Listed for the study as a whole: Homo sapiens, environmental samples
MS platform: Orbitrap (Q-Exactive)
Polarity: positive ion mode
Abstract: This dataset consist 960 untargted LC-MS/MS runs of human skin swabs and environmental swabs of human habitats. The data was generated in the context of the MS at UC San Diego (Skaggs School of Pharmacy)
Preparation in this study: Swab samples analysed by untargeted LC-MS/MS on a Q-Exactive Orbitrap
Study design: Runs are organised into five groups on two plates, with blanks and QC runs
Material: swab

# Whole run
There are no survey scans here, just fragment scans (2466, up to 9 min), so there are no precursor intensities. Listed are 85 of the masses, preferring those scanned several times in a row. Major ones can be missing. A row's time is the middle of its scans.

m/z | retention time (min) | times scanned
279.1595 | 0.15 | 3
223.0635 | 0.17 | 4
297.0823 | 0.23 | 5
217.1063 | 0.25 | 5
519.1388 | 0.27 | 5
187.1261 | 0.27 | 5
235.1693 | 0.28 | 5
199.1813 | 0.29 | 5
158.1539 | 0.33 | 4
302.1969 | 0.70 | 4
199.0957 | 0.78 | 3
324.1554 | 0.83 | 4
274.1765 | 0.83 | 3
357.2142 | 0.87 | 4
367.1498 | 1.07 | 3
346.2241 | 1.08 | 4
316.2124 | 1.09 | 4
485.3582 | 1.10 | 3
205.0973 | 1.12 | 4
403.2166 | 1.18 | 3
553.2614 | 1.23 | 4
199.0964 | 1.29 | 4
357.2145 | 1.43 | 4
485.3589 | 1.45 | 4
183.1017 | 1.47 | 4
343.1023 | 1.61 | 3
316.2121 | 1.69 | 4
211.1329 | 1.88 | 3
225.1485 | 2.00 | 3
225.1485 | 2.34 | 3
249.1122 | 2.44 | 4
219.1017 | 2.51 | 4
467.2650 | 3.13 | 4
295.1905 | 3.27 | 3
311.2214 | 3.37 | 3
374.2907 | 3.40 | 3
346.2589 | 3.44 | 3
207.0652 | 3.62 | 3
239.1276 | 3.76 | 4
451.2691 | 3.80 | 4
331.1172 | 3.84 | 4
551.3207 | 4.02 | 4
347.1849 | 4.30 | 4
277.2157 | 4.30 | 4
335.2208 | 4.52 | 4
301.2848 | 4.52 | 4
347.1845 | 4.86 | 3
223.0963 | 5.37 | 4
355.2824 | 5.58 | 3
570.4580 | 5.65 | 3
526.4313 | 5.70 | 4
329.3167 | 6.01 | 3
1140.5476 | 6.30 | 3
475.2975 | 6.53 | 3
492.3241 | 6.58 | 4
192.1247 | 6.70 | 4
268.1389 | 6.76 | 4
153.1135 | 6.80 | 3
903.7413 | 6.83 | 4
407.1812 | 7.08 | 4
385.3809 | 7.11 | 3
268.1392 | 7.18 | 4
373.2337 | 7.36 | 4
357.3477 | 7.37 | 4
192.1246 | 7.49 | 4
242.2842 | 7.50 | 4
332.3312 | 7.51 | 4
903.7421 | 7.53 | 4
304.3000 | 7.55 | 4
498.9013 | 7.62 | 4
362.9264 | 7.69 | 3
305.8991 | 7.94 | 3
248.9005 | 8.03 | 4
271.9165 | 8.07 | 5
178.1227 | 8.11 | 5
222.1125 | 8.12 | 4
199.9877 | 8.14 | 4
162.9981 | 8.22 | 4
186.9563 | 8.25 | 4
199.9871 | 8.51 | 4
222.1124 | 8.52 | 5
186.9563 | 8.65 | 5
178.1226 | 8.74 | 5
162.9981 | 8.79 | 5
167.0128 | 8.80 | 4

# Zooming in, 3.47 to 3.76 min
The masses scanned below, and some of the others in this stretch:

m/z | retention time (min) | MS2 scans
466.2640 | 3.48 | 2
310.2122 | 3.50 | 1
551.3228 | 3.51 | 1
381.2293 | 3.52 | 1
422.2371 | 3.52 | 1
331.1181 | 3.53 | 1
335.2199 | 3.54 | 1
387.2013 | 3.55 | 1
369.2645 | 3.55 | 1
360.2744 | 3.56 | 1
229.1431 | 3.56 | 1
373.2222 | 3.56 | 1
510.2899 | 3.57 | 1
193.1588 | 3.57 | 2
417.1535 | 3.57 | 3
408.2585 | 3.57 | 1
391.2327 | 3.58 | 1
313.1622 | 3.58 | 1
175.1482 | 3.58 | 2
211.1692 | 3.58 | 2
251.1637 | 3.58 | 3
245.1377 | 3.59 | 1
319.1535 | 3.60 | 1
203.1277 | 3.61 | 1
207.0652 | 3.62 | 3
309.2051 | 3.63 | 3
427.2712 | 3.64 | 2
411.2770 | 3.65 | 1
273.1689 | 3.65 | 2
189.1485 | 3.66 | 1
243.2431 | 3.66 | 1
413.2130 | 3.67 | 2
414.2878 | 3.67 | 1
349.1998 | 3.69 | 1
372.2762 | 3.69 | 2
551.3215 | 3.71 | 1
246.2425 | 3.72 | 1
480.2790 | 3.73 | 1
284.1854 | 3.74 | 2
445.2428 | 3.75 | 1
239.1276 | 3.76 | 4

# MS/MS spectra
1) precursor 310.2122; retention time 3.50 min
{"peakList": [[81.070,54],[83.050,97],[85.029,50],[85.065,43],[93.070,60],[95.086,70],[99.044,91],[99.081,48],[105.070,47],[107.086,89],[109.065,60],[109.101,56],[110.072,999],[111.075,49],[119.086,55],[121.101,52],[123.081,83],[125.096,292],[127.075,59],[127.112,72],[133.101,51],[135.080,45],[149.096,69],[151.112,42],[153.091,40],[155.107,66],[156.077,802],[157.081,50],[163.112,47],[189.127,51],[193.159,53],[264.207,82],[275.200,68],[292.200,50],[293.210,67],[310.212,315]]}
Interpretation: C16H28N3O3+; most likely C16H27N3O3 as [M+H]+. No structure assigned. Estimated probability 1.00.
Chance of each structure for C16H27N3O3 [M+H]+: C10:0 N-Acyl Histidine, CCCCCCCCCC(=O)NC(Cc1cnc[nH]1)C(=O)O: 0.17; other: 0.83
Assigned peaks: 310.212 C16H28N3O3+ (precursor); 264.207 C15H26N3O+ loss of CH2O2; 193.159 C13H21O+; 189.127 C13H17O+; 163.112 C11H15O+; 156.077 C6H10N3O2+; 155.107 C9H15O2+; 153.091 C9H13O2+; 151.112 C10H15O+; 149.096 C10H13O+; 127.112 C8H15O+; 127.075 C7H11O2+; 119.086 C9H11+; 110.072 C5H8N3+; 109.101 C8H13+; 109.065 C7H9O+; 107.086 C8H11+; 105.070 C8H9+; 99.081 C6H11O+; 99.044 C5H7O2+; 95.086 C7H11+; 93.070 C7H9+; 85.065 C5H9O+; 85.029 C4H5O2+; 83.050 C5H7O+; 81.070 C6H9+

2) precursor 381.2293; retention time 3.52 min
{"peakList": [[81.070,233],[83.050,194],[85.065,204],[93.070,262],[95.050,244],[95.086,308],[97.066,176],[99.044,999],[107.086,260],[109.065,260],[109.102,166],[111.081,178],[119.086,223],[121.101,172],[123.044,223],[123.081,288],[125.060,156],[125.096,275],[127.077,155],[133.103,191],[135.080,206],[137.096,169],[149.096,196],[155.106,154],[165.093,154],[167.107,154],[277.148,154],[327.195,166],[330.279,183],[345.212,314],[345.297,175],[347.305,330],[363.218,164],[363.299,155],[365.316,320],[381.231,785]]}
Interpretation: Neutral losses: H2O to 363.218. Fragments with one fitting formula: 149.096 C10H13O+, 137.096 C9H13O+, 125.060 C7H9O2+, 119.086 C9H11+, 111.081 C7H11O+, 109.102 C8H13+, 109.065 C7H9O+, 107.086 C8H11+, 99.044 C5H7O2+, 95.086 C7H11+, 95.050 C6H7O+, 93.070 C7H9+, 85.065 C5H9O+, 83.050 C5H7O+, 81.070 C6H9+.

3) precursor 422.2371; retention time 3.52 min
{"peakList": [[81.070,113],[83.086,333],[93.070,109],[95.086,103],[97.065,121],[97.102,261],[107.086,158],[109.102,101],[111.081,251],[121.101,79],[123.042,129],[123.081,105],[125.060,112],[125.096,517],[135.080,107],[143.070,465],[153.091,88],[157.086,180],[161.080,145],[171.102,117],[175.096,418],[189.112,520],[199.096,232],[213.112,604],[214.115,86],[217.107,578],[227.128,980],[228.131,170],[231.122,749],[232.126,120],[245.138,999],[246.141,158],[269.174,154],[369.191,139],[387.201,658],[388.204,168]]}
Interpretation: Ion formula probably C19H36NO9+.
Assigned peaks: 387.201 C19H31O8+ loss of H2O + NH3; 369.191 C19H29O7+ loss of 2 H2O + NH3; 269.174 C15H25O4+; 245.138 C12H21O5+; 231.122 C11H19O5+; 227.128 C12H19O4+; 217.107 C10H17O5+; 213.112 C11H17O4+; 199.096 C10H15O4+; 189.112 C9H17O4+; 175.096 C8H15O4+; 171.102 C9H15O3+; 161.080 C7H13O4+; 157.086 C8H13O3+; 153.091 C9H13O2+; 143.070 C7H11O3+; 125.060 C7H9O2+; 111.081 C7H11O+; 109.102 C8H13+; 107.086 C8H11+; 97.102 C7H13+; 97.065 C6H9O+; 95.086 C7H11+; 93.070 C7H9+; 83.086 C6H11+; 81.070 C6H9+

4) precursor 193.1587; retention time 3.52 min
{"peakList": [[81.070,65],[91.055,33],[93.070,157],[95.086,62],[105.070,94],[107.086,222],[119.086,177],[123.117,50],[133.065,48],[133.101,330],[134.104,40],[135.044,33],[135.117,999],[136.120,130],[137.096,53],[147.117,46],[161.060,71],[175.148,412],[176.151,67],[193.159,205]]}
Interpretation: C13H21O+; most likely C13H20O as [M+H]+. No structure assigned. Estimated probability 0.80.
Chance of each structure for C13H20O [M+H]+: Ionone, CC(=O)C=CC1C(C)=CCCC1(C)C: 0.10; 1-(3-methyl-6-prop-1-en-2-ylcyclohex-2-en-1-yl)propan-2-one, C=C(C)C1CCC(C)=CC1CC(C)=O: 0.05; pseudoionone, CC(=O)C=CC=C(C)CCC=C(C)C: 0.04; other: 0.81
Assigned peaks: 193.159 C13H21O+ (precursor); 175.148 C13H19+ loss of H2O; 147.117 C11H15+ loss of C2H6O; 137.096 C9H13O+ loss of C4H8; 135.117 C10H15+ loss of C3H6O; 123.117 C9H15+ loss of C4H6O; 119.086 C9H11+ loss of C4H10O; 107.086 C8H11+ loss of C5H10O; 105.070 C8H9+ loss of C5H12O; 95.086 C7H11+ loss of C6H10O; 93.070 C7H9+; 81.070 C6H9+

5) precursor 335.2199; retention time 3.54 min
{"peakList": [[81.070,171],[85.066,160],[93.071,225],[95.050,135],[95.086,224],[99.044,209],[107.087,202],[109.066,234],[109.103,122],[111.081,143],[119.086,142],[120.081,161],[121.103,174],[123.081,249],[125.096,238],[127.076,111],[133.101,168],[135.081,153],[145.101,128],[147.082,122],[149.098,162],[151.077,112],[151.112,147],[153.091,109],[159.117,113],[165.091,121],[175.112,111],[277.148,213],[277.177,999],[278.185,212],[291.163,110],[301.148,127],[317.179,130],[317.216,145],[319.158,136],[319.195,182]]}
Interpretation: Fragments with one fitting formula: 159.117 C12H15+, 151.112 C10H15O+, 145.101 C11H13+, 127.076 C7H11O2+, 120.081 C8H10N+, 119.086 C9H11+, 111.081 C7H11O+, 99.044 C5H7O2+, 95.086 C7H11+, 95.050 C6H7O+, 81.070 C6H9+. Often a marker: 120.081 (phenylalanine immonium); isomers are possible.

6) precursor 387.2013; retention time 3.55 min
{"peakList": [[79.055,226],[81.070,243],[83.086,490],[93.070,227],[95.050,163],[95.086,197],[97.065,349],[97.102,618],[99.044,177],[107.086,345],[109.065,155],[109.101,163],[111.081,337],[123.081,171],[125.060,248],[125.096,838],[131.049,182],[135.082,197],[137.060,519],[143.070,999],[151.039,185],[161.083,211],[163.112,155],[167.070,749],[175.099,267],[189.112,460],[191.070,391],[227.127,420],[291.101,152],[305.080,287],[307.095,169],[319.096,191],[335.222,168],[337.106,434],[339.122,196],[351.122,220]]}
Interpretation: Ranked ion formulas (unconfirmed): C19H31O8+ 0.80. If C19H31O8+: fragment formulas: 227.127 C12H19O4+, 191.070 C11H11O3+, 189.112 C9H17O4+, 167.070 C9H11O3+, 163.112 C11H15O+, 151.039 C8H7O3+, 143.070 C7H11O3+, 137.060 C8H9O2+, 131.049 C9H7O+, 125.060 C7H9O2+, 111.081 C7H11O+, 109.101 C8H13+, 109.065 C7H9O+, 107.086 C8H11+, 99.044 C5H7O2+, 97.102 C7H13+, 97.065 C6H9O+, 95.086 C7H11+, 95.050 C6H7O+, 93.070 C7H9+, 83.086 C6H11+, 81.070 C6H9+, 79.055 C6H7+.

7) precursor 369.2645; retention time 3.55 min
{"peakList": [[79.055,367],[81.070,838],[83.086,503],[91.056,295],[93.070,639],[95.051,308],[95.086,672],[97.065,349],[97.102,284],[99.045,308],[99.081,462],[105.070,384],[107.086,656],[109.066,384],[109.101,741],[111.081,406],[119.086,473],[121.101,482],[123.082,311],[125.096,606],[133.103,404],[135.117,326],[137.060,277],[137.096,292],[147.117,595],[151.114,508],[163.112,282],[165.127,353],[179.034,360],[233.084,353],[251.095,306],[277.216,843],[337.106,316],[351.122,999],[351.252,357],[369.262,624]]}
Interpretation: Ion formula probably C21H37O5+. Estimated probability 0.80.
Assigned peaks: 369.262 C21H37O5+ (precursor); 351.252 C21H35O4+ loss of H2O; 277.216 C18H29O2+ loss of C3H8O3; 165.127 C11H17O+; 163.112 C11H15O+; 147.117 C11H15+; 137.096 C9H13O+; 137.060 C8H9O2+; 135.117 C10H15+; 119.086 C9H11+; 111.081 C7H11O+; 109.101 C8H13+; 107.086 C8H11+; 105.070 C8H9+; 99.081 C6H11O+; 99.045 C5H7O2+; 97.102 C7H13+; 97.065 C6H9O+; 95.086 C7H11+; 93.070 C7H9+; 83.086 C6H11+; 81.070 C6H9+; 79.055 C6H7+

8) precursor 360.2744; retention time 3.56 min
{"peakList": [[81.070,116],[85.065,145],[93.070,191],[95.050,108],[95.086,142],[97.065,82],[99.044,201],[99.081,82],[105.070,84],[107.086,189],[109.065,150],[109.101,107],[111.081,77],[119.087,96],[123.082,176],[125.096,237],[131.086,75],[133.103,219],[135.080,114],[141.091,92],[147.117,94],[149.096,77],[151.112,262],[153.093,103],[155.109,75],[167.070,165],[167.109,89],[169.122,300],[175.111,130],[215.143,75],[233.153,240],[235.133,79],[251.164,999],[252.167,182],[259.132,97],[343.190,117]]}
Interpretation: Ion formula probably C19H38NO5+. The call may need more than this one scan. Estimated probability 0.63.
Assigned peaks: 175.111 C12H15O+; 169.122 C10H17O2+; 167.070 C9H11O3+; 151.112 C10H15O+; 149.096 C10H13O+; 147.117 C11H15+; 141.091 C8H13O2+; 131.086 C10H11+; 111.081 C7H11O+; 109.101 C8H13+; 109.065 C7H9O+; 107.086 C8H11+; 105.070 C8H9+; 99.081 C6H11O+; 99.044 C5H7O2+; 97.065 C6H9O+; 95.086 C7H11+; 95.050 C6H7O+; 93.070 C7H9+; 85.065 C5H9O+; 81.070 C6H9+

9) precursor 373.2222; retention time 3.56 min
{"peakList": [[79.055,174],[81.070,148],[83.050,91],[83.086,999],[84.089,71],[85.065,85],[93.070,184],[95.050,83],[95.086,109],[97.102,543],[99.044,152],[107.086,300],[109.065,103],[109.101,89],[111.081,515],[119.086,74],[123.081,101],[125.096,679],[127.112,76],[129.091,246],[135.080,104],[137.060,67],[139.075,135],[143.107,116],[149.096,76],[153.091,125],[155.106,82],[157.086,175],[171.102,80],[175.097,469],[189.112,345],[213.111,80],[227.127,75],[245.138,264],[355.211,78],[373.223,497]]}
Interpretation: Ion formula probably C19H33O7+. This scan alone may not settle the call. Estimated probability 0.86.
Assigned peaks: 373.223 C19H33O7+ (precursor); 355.211 C19H31O6+ loss of H2O; 245.138 C12H21O5+; 227.127 C12H19O4+; 189.112 C9H17O4+; 175.097 C8H15O4+; 171.102 C9H15O3+; 157.086 C8H13O3+; 155.106 C9H15O2+; 153.091 C9H13O2+; 149.096 C10H13O+; 143.107 C8H15O2+; 139.075 C8H11O2+; 137.060 C8H9O2+; 129.091 C7H13O2+; 127.112 C8H15O+; 119.086 C9H11+; 111.081 C7H11O+; 109.101 C8H13+; 109.065 C7H9O+; 107.086 C8H11+; 99.044 C5H7O2+; 97.102 C7H13+; 95.086 C7H11+; 95.050 C6H7O+; 93.070 C7H9+; 85.065 C5H9O+; 83.086 C6H11+; 83.050 C5H7O+; 81.070 C6H9+; 79.055 C6H7+

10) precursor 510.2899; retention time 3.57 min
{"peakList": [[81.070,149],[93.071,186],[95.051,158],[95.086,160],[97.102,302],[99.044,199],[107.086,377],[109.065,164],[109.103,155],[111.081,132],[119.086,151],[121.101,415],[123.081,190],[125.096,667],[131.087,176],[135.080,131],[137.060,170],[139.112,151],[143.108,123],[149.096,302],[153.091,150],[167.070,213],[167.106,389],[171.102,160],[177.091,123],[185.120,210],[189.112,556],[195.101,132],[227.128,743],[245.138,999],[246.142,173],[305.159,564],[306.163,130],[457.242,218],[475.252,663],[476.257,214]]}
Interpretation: Composition C23H44NO11+; not identified further. Estimated probability 1.00.
Assigned peaks: 475.252 C23H39O10+ loss of H2O + NH3; 457.242 C23H37O9+ loss of 2 H2O + NH3; 305.159 C14H25O7+; 245.138 C12H21O5+; 227.128 C12H19O4+; 195.101 C11H15O3+; 189.112 C9H17O4+; 185.120 C13H15N+•; 177.091 C11H13O2+; 171.102 C9H15O3+; 167.106 C10H15O2+; 167.070 C9H11O3+; 153.091 C9H13O2+; 149.096 C10H13O+; 139.112 C9H15O+; 137.060 C8H9O2+; 119.086 C9H11+; 111.081 C7H11O+; 109.065 C7H9O+; 107.086 C8H11+; 99.044 C5H7O2+; 97.102 C7H13+; 95.086 C7H11+; 81.070 C6H9+

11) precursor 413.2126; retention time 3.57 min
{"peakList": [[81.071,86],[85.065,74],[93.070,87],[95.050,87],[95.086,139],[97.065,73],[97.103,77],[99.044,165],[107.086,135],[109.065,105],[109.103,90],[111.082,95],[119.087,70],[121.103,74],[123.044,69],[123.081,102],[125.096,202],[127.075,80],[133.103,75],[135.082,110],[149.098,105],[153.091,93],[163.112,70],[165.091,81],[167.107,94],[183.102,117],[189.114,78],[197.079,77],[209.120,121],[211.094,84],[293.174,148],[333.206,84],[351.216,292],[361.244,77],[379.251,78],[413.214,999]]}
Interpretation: C19H34NaO8+; most likely C19H34O8 as [M+Na]+. No structure assigned. This ion alone may not settle the call. Estimated probability 0.75.
Assigned peaks: 413.214 C19H34NaO8+ (precursor); 351.216 C18H32NaO5+ loss of CH2O3; 293.174 C17H25O4+; 211.094 C9H16NaO4+; 197.079 C8H14NaO4+; 183.102 C10H15O3+; 167.107 C10H15O2+; 165.091 C10H13O2+; 163.112 C11H15O+; 153.091 C9H13O2+; 127.075 C7H11O2+; 123.044 C7H7O2+; 109.065 C7H9O+; 107.086 C8H11+; 99.044 C5H7O2+; 97.065 C6H9O+; 95.086 C7H11+; 95.050 C6H7O+; 93.070 C7H9+; 85.065 C5H9O+

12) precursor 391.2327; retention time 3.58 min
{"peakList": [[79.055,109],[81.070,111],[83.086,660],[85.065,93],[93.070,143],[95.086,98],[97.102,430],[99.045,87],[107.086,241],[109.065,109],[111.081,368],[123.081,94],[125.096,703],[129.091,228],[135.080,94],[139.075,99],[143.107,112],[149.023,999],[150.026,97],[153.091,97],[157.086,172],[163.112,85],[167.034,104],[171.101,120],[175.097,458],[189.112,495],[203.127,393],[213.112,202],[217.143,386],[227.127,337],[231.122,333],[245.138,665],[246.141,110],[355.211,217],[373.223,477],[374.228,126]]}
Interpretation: Ion formula probably C19H35O8+.
Assigned peaks: 373.223 C19H33O7+ loss of H2O; 355.211 C19H31O6+ loss of 2 H2O; 245.138 C12H21O5+; 231.122 C11H19O5+; 227.127 C12H19O4+; 217.143 C11H21O4+; 213.112 C11H17O4+; 203.127 C10H19O4+; 189.112 C9H17O4+; 175.097 C8H15O4+; 171.101 C9H15O3+; 167.034 C8H7O4+; 163.112 C11H15O+; 157.086 C8H13O3+; 153.091 C9H13O2+; 149.023 C8H5O3+; 143.107 C8H15O2+; 139.075 C8H11O2+; 129.091 C7H13O2+; 111.081 C7H11O+; 109.065 C7H9O+; 107.086 C8H11+; 99.045 C5H7O2+; 97.102 C7H13+; 95.086 C7H11+; 93.070 C7H9+; 85.065 C5H9O+; 83.086 C6H11+; 81.070 C6H9+; 79.055 C6H7+

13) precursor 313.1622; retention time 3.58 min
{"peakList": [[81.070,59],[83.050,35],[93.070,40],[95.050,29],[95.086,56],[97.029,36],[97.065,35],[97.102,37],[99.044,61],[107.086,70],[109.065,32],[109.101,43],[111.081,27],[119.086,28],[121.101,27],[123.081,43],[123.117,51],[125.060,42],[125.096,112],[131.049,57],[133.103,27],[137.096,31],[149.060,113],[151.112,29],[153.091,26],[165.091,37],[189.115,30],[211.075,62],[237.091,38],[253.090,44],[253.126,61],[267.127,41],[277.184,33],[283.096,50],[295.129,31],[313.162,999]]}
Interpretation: Ion formula probably C14H26NaO6+. The call may need more than this one scan. Estimated probability 0.63.
Assigned peaks: 313.162 C14H26NaO6+ (precursor); 165.091 C10H13O2+; 153.091 C9H13O2+; 151.112 C10H15O+; 149.060 C9H9O2+; 137.096 C9H13O+; 131.049 C9H7O+; 125.060 C7H9O2+; 123.117 C9H15+; 119.086 C9H11+; 111.081 C7H11O+; 109.101 C8H13+; 109.065 C7H9O+; 107.086 C8H11+; 99.044 C5H7O2+; 97.102 C7H13+; 97.065 C6H9O+; 97.029 C5H5O2+; 95.086 C7H11+; 95.050 C6H7O+; 93.070 C7H9+; 83.050 C5H7O+; 81.070 C6H9+

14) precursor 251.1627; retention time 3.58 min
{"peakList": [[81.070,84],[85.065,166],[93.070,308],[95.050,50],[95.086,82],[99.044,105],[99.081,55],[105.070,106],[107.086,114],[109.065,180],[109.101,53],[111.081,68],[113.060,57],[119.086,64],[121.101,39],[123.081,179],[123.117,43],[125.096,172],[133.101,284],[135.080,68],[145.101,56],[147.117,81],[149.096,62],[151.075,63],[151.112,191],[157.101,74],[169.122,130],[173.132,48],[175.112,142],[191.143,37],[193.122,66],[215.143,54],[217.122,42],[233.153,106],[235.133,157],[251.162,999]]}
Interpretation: Neutral losses: H2O to 233.153. Fragments with one fitting formula: 173.132 C13H17+, 149.096 C10H13O+, 147.117 C11H15+, 145.101 C11H13+, 123.117 C9H15+, 119.086 C9H11+, 113.060 C6H9O2+, 111.081 C7H11O+, 109.101 C8H13+, 109.065 C7H9O+, 107.086 C8H11+, 105.070 C8H9+, 99.081 C6H11O+, 99.044 C5H7O2+, 95.086 C7H11+, 95.050 C6H7O+, 93.070 C7H9+, 85.065 C5H9O+, 81.070 C6H9+.

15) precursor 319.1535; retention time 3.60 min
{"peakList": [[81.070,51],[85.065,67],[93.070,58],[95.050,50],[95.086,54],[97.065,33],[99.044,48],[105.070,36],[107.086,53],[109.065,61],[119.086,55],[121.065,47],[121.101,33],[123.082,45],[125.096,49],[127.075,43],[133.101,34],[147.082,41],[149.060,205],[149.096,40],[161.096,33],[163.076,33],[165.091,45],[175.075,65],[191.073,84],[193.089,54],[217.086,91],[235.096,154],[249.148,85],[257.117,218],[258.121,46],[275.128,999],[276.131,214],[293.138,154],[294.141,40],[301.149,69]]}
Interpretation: Ion formula probably C18H23O5+. Estimated probability 0.83.
Assigned peaks: 293.138 C16H21O5+ loss of C2H2; 275.128 C16H19O4+ loss of C2H4O; 257.117 C16H17O3+ loss of C2H6O2; 249.148 C15H21O3+ loss of C3H2O2; 235.096 C13H15O4+ loss of C5H8O; 217.086 C13H13O3+; 175.075 C11H11O2+; 165.091 C10H13O2+; 149.096 C10H13O+; 149.060 C9H9O2+; 127.075 C7H11O2+; 121.065 C8H9O+; 119.086 C9H11+; 109.065 C7H9O+; 107.086 C8H11+; 99.044 C5H7O2+; 95.086 C7H11+; 95.050 C6H7O+; 93.070 C7H9+; 85.065 C5H9O+; 81.070 C6H9+

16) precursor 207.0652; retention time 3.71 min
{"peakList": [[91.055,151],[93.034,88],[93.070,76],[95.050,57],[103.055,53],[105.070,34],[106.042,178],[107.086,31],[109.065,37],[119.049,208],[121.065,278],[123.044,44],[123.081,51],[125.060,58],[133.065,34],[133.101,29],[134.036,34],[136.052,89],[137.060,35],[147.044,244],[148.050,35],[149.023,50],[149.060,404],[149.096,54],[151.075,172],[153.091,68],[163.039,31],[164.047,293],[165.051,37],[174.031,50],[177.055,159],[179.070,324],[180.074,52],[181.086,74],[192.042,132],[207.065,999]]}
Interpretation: Composition C11H11O4+; not identified further. Estimated probability 1.00.
Assigned peaks: 207.065 C11H11O4+ (precursor); 192.042 C10H8O4+•; 179.070 C10H11O3+ loss of CO; 177.055 C10H9O3+ loss of CH2O; 174.031 C10H6O3+•; 164.047 C9H8O3+•; 163.039 C9H7O3+ loss of C2H4O; 151.075 C9H11O2+ loss of C2O2; 149.060 C9H9O2+ loss of C2H2O2; 149.023 C8H5O3+ loss of C3H6O; 147.044 C9H7O2+ loss of C2H4O2; 137.060 C8H9O2+ loss of C3H2O2; 136.052 C8H8O2+•; 133.065 C9H9O+ loss of C2H2O3; 125.060 C7H9O2+ loss of C4H2O2; 123.044 C7H7O2+ loss of C4H4O2; 121.065 C8H9O+ loss of C3H2O3; 119.049 C8H7O+ loss of C3H4O3; 109.065 C7H9O+ loss of C4H2O3; 107.086 C8H11+ loss of C3O4; 106.042 C7H6O+•; 105.070 C8H9+; 103.055 C8H7+; 95.050 C6H7O+; 93.070 C7H9+; 93.034 C6H5O+; 91.055 C7H7+

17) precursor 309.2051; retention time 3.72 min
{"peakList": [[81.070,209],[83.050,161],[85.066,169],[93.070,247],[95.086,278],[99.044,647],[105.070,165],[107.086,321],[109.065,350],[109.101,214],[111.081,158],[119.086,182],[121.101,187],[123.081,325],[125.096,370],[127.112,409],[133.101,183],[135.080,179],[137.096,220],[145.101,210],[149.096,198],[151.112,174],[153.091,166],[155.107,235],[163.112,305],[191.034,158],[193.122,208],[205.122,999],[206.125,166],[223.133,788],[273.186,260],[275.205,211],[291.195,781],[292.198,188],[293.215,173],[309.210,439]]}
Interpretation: Composition C18H29O4+; not identified further. Estimated probability 0.99.
Assigned peaks: 309.210 C18H29O4+ (precursor); 291.195 C18H27O3+ loss of H2O; 273.186 C18H25O2+ loss of 2 H2O; 223.133 C13H19O3+ loss of C5H10O; 205.122 C13H17O2+; 193.122 C12H17O2+; 163.112 C11H15O+; 155.107 C9H15O2+; 153.091 C9H13O2+; 151.112 C10H15O+; 149.096 C10H13O+; 145.101 C11H13+; 137.096 C9H13O+; 127.112 C8H15O+; 119.086 C9H11+; 111.081 C7H11O+; 109.101 C8H13+; 109.065 C7H9O+; 107.086 C8H11+; 105.070 C8H9+; 99.044 C5H7O2+; 95.086 C7H11+; 93.070 C7H9+; 83.050 C5H7O+; 81.070 C6H9+

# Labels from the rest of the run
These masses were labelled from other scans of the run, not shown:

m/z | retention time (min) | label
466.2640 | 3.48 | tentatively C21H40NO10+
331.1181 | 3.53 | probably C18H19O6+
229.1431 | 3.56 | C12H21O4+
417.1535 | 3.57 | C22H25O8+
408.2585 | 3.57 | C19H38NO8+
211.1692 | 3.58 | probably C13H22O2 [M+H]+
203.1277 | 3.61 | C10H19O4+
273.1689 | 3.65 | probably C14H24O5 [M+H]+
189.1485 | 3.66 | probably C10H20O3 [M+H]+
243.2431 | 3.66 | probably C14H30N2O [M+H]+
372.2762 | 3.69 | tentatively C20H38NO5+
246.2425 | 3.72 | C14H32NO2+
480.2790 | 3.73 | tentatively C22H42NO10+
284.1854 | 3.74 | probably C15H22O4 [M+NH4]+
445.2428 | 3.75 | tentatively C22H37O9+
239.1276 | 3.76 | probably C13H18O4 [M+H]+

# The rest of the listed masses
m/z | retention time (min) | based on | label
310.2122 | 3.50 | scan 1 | probably C16H27N3O3 [M+H]+
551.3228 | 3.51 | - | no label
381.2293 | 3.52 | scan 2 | no label
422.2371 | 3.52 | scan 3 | tentatively C19H36NO9+
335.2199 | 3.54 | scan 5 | no label
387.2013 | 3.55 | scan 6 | no label
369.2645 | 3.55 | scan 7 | tentatively C21H37O5+
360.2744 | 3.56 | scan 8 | tentatively C19H38NO5+
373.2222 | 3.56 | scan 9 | tentatively C19H33O7+
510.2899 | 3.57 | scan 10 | C23H44NO11+
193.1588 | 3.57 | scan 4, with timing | probably [M+H-H2O]+ of the molecule that gives 211.1692 (C13H22O2)
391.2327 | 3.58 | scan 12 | tentatively C19H35O8+
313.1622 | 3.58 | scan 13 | tentatively C14H26NaO6+
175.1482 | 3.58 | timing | probably [M+H-2H2O]+ of the molecule that gives 211.1692 (C13H22O2)
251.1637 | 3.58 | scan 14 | no label
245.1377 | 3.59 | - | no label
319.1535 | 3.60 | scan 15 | tentatively C18H23O5+
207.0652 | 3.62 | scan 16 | C11H11O4+
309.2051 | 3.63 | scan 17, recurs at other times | C18H29O4+ (perhaps background, or a peak's tail)
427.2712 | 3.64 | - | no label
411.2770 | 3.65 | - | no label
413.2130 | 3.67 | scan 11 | probably C19H34O8 [M+Na]+
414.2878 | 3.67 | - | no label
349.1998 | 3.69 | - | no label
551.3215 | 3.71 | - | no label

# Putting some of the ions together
- At 3.58 min, 3 masses probably come from one molecule, C13H22O2: 211.1692 [M+H]+, 193.1588 [M+H-H2O]+ and 175.1482 [M+H-2H2O]+.